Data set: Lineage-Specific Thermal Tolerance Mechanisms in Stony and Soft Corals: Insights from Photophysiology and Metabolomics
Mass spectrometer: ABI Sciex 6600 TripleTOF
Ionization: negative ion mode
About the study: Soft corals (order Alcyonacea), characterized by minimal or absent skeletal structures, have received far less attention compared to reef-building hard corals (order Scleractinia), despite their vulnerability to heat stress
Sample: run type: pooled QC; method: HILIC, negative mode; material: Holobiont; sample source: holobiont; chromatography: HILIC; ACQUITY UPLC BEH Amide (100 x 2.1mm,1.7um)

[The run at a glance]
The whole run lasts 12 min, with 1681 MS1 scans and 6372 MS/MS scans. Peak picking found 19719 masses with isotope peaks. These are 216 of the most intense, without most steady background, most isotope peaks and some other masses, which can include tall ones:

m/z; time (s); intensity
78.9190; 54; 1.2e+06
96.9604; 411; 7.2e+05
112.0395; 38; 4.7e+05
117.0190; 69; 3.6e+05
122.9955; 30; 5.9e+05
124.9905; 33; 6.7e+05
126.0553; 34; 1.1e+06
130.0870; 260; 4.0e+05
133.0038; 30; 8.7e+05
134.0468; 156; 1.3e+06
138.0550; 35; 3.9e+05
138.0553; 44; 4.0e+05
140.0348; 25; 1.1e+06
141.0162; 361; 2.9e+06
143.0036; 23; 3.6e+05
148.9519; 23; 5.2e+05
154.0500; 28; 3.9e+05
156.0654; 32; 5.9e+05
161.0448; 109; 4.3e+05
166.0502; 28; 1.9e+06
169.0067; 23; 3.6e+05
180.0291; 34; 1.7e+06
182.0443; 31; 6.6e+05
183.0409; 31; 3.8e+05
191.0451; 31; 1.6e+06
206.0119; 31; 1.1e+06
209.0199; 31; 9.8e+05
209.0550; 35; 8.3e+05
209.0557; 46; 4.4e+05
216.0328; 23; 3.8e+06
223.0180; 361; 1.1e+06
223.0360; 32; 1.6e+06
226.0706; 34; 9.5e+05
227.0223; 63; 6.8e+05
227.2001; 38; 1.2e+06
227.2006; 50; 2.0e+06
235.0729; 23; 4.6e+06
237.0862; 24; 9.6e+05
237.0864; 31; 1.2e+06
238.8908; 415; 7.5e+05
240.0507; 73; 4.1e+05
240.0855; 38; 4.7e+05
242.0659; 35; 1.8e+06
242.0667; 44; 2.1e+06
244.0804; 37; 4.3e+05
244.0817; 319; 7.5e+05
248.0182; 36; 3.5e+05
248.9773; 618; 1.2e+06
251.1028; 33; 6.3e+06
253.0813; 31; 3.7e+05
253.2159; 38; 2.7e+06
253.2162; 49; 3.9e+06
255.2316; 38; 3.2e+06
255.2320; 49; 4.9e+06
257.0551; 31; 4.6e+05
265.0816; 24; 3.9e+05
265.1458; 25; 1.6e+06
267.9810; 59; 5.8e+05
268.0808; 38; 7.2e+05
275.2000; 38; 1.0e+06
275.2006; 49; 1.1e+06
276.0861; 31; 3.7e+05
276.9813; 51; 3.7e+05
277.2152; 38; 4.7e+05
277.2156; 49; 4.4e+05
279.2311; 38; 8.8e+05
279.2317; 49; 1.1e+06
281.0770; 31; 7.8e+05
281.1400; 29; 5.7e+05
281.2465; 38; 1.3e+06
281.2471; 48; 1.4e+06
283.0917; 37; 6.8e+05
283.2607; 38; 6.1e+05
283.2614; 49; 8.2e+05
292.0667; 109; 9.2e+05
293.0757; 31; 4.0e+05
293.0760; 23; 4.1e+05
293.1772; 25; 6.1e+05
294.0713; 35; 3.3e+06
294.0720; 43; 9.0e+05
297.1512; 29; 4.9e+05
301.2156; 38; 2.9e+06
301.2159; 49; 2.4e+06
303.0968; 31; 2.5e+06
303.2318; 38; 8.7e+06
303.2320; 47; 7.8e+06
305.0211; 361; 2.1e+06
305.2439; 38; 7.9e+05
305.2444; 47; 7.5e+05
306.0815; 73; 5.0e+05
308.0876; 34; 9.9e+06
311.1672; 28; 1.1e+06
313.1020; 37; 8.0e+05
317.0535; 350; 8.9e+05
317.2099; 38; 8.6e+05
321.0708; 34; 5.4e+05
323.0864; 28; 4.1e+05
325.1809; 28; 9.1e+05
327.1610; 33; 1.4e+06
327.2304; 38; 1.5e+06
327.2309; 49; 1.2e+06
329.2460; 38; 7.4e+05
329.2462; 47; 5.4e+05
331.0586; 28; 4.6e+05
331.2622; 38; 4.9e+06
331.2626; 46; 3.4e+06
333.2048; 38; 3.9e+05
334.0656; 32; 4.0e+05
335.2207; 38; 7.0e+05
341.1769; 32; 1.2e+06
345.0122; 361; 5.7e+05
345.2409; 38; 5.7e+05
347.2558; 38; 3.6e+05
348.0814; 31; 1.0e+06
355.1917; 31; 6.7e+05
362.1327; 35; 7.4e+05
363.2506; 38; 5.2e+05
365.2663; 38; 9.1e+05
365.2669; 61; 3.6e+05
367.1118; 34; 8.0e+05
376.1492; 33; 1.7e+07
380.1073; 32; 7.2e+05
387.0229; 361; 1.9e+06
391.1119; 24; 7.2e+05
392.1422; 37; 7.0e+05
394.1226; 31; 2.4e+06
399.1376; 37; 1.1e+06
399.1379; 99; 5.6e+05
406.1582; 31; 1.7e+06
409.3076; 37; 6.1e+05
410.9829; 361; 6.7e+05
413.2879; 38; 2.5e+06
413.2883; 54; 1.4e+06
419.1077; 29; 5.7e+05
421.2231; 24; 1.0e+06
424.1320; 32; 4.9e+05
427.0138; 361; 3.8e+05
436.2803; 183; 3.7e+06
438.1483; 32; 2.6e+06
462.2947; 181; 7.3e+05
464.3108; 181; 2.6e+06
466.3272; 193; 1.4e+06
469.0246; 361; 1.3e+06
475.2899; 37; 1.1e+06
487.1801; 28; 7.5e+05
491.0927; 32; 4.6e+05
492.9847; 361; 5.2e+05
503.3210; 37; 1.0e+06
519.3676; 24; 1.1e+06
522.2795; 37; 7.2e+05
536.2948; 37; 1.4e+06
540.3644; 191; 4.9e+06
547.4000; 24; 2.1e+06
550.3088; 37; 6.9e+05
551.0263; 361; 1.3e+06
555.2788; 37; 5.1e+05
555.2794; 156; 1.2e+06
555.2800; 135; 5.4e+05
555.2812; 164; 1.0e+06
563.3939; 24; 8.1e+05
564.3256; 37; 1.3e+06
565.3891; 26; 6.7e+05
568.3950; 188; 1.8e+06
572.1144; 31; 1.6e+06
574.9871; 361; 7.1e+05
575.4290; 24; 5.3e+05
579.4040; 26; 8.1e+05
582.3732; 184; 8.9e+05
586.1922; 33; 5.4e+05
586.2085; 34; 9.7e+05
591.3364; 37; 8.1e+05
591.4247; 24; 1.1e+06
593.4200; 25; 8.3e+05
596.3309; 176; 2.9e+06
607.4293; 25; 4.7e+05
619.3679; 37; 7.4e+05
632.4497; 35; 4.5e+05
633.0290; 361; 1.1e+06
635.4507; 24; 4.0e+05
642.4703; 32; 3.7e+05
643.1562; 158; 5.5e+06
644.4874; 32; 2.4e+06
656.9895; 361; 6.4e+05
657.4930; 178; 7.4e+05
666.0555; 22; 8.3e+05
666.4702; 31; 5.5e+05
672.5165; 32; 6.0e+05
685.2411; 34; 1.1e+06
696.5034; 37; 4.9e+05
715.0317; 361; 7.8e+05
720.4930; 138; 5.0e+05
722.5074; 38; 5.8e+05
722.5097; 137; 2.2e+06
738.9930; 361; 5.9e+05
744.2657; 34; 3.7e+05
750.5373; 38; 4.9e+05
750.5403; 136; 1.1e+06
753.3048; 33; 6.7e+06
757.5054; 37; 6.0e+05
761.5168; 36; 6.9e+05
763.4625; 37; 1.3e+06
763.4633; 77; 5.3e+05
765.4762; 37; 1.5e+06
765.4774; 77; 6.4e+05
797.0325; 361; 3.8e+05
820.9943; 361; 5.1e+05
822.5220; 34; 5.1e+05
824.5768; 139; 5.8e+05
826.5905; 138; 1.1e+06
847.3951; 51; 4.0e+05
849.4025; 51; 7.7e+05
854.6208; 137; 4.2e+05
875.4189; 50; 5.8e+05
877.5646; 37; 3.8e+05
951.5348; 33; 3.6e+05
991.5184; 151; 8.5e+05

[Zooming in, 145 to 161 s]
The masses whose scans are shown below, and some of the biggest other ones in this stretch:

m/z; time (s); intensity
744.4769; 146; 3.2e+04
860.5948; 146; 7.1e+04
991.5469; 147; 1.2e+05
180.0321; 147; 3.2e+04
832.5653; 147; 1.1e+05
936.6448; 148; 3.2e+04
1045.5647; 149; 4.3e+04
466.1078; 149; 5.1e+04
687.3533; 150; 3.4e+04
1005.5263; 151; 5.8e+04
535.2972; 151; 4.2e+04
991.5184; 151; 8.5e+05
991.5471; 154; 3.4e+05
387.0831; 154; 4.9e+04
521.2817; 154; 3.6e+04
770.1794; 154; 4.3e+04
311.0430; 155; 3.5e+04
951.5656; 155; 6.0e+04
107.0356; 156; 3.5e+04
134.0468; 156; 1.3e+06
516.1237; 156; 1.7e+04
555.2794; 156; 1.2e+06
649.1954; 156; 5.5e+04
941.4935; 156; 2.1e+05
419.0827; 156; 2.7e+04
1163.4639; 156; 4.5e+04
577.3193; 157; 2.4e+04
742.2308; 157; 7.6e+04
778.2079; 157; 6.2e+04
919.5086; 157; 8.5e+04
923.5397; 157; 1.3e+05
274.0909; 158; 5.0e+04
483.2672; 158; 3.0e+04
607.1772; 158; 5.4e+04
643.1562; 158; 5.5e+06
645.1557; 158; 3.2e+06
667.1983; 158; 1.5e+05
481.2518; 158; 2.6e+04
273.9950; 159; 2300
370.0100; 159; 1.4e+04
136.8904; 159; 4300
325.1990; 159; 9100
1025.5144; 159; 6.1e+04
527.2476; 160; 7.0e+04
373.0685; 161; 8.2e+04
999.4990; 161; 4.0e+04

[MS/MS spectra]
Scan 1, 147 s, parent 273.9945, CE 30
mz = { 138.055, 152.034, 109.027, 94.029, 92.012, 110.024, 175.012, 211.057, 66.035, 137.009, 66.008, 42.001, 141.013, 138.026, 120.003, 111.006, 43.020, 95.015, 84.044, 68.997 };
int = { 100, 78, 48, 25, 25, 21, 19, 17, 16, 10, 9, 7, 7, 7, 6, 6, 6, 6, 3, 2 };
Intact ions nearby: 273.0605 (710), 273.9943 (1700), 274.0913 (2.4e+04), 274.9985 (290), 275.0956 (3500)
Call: Tentative formulas, best first: C8H8N3O4S2-, score 0.53. The first would be C8H9N3O4S2 as [M-H]-. If C8H8N3O4S2-: fragments: 152.034 C7H6NO3-, 141.013 C5H5N2OS-, 138.055 C7H8NO2-, 110.024 C5H4NO2-, 95.015 C5H3O2-, 94.029 C5H4NO-, 66.035 C4H4N-, 43.020 C2H3O-. The spectrum may be mixed.

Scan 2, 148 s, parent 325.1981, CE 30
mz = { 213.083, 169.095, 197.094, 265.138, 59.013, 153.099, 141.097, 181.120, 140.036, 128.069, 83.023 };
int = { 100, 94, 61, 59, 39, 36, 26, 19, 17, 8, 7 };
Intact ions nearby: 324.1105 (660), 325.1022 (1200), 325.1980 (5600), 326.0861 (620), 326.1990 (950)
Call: Ion formula probably C18H29O5-. A better scan would help confirm this. Some main peaks are unassigned, so the spectrum may be mixed.

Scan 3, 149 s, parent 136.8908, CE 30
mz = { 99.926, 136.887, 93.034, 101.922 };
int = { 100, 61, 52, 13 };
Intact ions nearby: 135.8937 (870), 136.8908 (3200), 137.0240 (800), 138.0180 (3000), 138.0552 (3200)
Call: Likely inorganic or metal-containing ion. Estimated probability 0.80.

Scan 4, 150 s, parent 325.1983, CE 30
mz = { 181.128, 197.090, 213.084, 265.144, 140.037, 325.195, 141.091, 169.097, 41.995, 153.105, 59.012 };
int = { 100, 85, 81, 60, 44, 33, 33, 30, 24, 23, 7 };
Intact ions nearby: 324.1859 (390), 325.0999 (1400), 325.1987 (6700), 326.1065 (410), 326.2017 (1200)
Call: Ion formula probably C18H29O5-. A better scan would help confirm this. Some main peaks are unassigned, so the spectrum may be mixed.

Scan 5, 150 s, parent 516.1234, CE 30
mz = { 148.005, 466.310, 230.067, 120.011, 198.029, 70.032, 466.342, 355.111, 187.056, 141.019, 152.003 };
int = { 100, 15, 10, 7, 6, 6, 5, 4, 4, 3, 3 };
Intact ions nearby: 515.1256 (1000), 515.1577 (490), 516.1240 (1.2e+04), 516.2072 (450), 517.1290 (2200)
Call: Tentative formulas, best first: C28H23NO7P-, score 0.10.

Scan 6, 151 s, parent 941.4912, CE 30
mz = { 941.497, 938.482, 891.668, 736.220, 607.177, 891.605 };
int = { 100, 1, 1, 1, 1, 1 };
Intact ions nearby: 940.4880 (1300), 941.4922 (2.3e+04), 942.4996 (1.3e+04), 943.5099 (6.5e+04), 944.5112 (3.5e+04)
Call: Ion formula probably C49H79ClO13P-. This ion alone may not settle the call.

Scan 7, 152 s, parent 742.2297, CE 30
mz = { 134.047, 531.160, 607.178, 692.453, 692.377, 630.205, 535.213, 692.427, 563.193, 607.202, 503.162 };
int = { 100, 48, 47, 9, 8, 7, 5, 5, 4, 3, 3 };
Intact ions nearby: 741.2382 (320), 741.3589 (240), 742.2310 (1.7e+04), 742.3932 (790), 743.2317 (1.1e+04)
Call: Tentative formulas, best first: C43H36NO11-, score 0.26; C36H40NO16-, score 0.18.

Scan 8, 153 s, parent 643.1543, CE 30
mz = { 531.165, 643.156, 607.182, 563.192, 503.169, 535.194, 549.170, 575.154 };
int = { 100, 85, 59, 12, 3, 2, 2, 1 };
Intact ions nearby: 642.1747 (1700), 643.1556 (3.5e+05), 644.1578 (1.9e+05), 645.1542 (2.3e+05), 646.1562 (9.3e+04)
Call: Tentative formulas, best first: C27H32ClN2O14-, score 0.13. Precursor loses HCl to 607.182.

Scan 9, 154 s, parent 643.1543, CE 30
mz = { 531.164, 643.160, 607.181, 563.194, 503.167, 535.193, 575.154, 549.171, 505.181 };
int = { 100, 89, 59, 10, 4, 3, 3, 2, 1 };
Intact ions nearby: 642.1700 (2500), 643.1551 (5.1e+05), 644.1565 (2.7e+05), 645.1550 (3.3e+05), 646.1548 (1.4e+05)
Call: Tentative formulas, best first: C27H32ClN2O14-, score 0.13. Precursor loses HCl to 607.181.

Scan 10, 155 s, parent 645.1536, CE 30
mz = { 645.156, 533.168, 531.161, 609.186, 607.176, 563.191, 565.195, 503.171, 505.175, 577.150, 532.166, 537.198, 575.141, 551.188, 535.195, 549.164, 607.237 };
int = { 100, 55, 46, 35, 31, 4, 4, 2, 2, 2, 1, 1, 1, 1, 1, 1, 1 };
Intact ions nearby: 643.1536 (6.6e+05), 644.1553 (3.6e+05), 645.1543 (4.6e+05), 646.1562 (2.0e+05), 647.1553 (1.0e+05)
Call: Tentative formulas, best first: C39H25ClF3N2O2-, score 0.27.

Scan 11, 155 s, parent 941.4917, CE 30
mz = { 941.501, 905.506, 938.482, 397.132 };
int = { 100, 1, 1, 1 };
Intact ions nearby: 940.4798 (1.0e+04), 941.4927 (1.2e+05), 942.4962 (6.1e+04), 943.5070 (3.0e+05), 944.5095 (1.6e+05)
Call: Ion formula probably C49H79ClO13P-. This ion alone may not settle the call.

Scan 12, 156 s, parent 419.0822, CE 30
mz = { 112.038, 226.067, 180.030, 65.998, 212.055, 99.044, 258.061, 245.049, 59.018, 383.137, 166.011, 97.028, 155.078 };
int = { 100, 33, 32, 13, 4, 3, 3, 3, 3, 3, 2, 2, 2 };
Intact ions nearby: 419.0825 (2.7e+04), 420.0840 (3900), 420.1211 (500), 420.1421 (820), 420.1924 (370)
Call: Tentative formulas, best first: C17H15N4O9-, score 0.33.

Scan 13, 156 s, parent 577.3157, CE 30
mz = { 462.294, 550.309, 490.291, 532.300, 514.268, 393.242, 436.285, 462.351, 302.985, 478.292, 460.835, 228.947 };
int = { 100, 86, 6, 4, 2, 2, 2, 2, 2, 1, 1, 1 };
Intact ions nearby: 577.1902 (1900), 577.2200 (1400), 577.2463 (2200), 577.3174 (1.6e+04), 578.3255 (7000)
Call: Ion formula probably C28H50O10P-. This ion alone may not settle the call. Estimated probability 0.68.

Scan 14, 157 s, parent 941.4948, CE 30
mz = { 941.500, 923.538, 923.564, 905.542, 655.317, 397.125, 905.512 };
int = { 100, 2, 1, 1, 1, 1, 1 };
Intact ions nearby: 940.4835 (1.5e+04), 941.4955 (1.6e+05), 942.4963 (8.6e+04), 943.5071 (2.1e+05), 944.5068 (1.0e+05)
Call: Ion formula probably C49H79ClO13P-. This ion alone may not settle the call.

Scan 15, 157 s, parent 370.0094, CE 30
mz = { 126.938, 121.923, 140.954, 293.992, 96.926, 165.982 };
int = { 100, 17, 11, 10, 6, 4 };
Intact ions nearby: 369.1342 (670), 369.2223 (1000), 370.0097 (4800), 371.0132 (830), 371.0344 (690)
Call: Likely inorganic or metal-containing ion. Estimated probability 0.80.

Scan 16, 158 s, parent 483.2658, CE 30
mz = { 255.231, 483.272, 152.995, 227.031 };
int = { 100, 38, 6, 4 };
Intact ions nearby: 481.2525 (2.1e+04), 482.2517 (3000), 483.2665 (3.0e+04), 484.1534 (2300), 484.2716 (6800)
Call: A weak lead: LPG 16:0, C22H45O9P, [M-H]-. Estimated probability 0.65.
Peak formulas, by exact mass: 483.272 precursor; 255.231 C16H31O2-; 227.031 C6H12O7P-; 152.995 C3H6O5P-

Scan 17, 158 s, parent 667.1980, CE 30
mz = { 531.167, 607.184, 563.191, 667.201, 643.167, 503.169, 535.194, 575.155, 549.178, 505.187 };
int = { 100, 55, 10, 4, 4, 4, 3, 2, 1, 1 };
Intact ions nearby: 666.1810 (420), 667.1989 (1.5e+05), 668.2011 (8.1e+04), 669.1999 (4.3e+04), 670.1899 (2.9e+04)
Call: Ion formula probably C34H35O14-. Estimated probability 0.57.
Structure candidates for C34H36O14 [M-H]-, most likely first: COC(=O)c1c(O)c2c(c(-c3c4c(c(O)c5c(OC)cc(OC)cc35)COC(C)C4O)c1C=C(OC)C(=O)O)C(OC(C)=O)C(C)OC2 0.13; Dongtinganthracene A, COC(=O)c1c(O)c2c(c(-c3c4c(c(O)c5c(OC)cc(OC)cc35)COC(C)C4OC(C)=O)c1C=C(OC)C(=O)O)C(O)C(C)OC2 0.04; none of these 0.83
Peak formulas, by exact mass: 667.201 precursor; 607.184 C32H31O12-; 563.191 C31H31O10-

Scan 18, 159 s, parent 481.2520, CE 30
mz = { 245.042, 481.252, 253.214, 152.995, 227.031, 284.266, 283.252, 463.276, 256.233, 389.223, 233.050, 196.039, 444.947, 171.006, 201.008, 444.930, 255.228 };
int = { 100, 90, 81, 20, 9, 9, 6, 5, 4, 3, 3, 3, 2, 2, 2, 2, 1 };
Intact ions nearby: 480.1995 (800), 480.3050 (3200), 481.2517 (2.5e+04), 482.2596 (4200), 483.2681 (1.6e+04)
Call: A weak lead: LPG 16:1, C22H43O9P, [M-H]-. Estimated probability 0.83.
Peak formulas, by exact mass: 481.252 precursor; 253.214 C16H29O2-; 227.031 C6H12O7P-; 152.995 C3H6O5P-

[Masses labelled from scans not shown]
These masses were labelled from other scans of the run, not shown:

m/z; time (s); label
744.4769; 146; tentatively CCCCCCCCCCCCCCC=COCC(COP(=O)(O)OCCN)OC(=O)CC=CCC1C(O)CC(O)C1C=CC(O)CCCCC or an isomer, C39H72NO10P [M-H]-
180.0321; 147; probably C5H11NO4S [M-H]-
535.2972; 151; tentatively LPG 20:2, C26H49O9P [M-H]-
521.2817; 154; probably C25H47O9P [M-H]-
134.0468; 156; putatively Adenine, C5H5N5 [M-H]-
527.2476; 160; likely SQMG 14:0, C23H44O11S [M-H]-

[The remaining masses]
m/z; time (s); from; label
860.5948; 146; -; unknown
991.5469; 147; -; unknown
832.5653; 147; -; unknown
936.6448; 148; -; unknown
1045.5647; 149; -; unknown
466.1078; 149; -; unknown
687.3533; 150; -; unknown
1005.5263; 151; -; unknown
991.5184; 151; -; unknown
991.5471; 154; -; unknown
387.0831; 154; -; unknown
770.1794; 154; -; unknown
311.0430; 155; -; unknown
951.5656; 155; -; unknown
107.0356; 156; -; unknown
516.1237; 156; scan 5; unknown
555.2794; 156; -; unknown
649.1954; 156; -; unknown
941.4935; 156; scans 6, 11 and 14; tentatively C49H79ClO13P-
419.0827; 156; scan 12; unknown
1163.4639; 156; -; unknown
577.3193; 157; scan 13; tentatively C28H50O10P-
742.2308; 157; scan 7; unknown
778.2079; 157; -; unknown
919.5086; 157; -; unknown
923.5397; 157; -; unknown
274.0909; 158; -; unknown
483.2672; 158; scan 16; tentatively LPG 16:0, C22H45O9P [M-H]-
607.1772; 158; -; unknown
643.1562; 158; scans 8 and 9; unknown
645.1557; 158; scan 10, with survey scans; probably an isotope peak of 643.1562
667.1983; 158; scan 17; tentatively C34H35O14-
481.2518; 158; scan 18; tentatively LPG 16:1, C22H43O9P [M-H]-
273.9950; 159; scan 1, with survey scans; probably an isotope peak of 271.9981
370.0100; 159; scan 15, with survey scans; probably an isotope peak of 368.0139
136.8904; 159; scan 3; probably an inorganic or metal-containing ion
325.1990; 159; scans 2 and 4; tentatively C18H29O5- (the spectrum may be mixed)
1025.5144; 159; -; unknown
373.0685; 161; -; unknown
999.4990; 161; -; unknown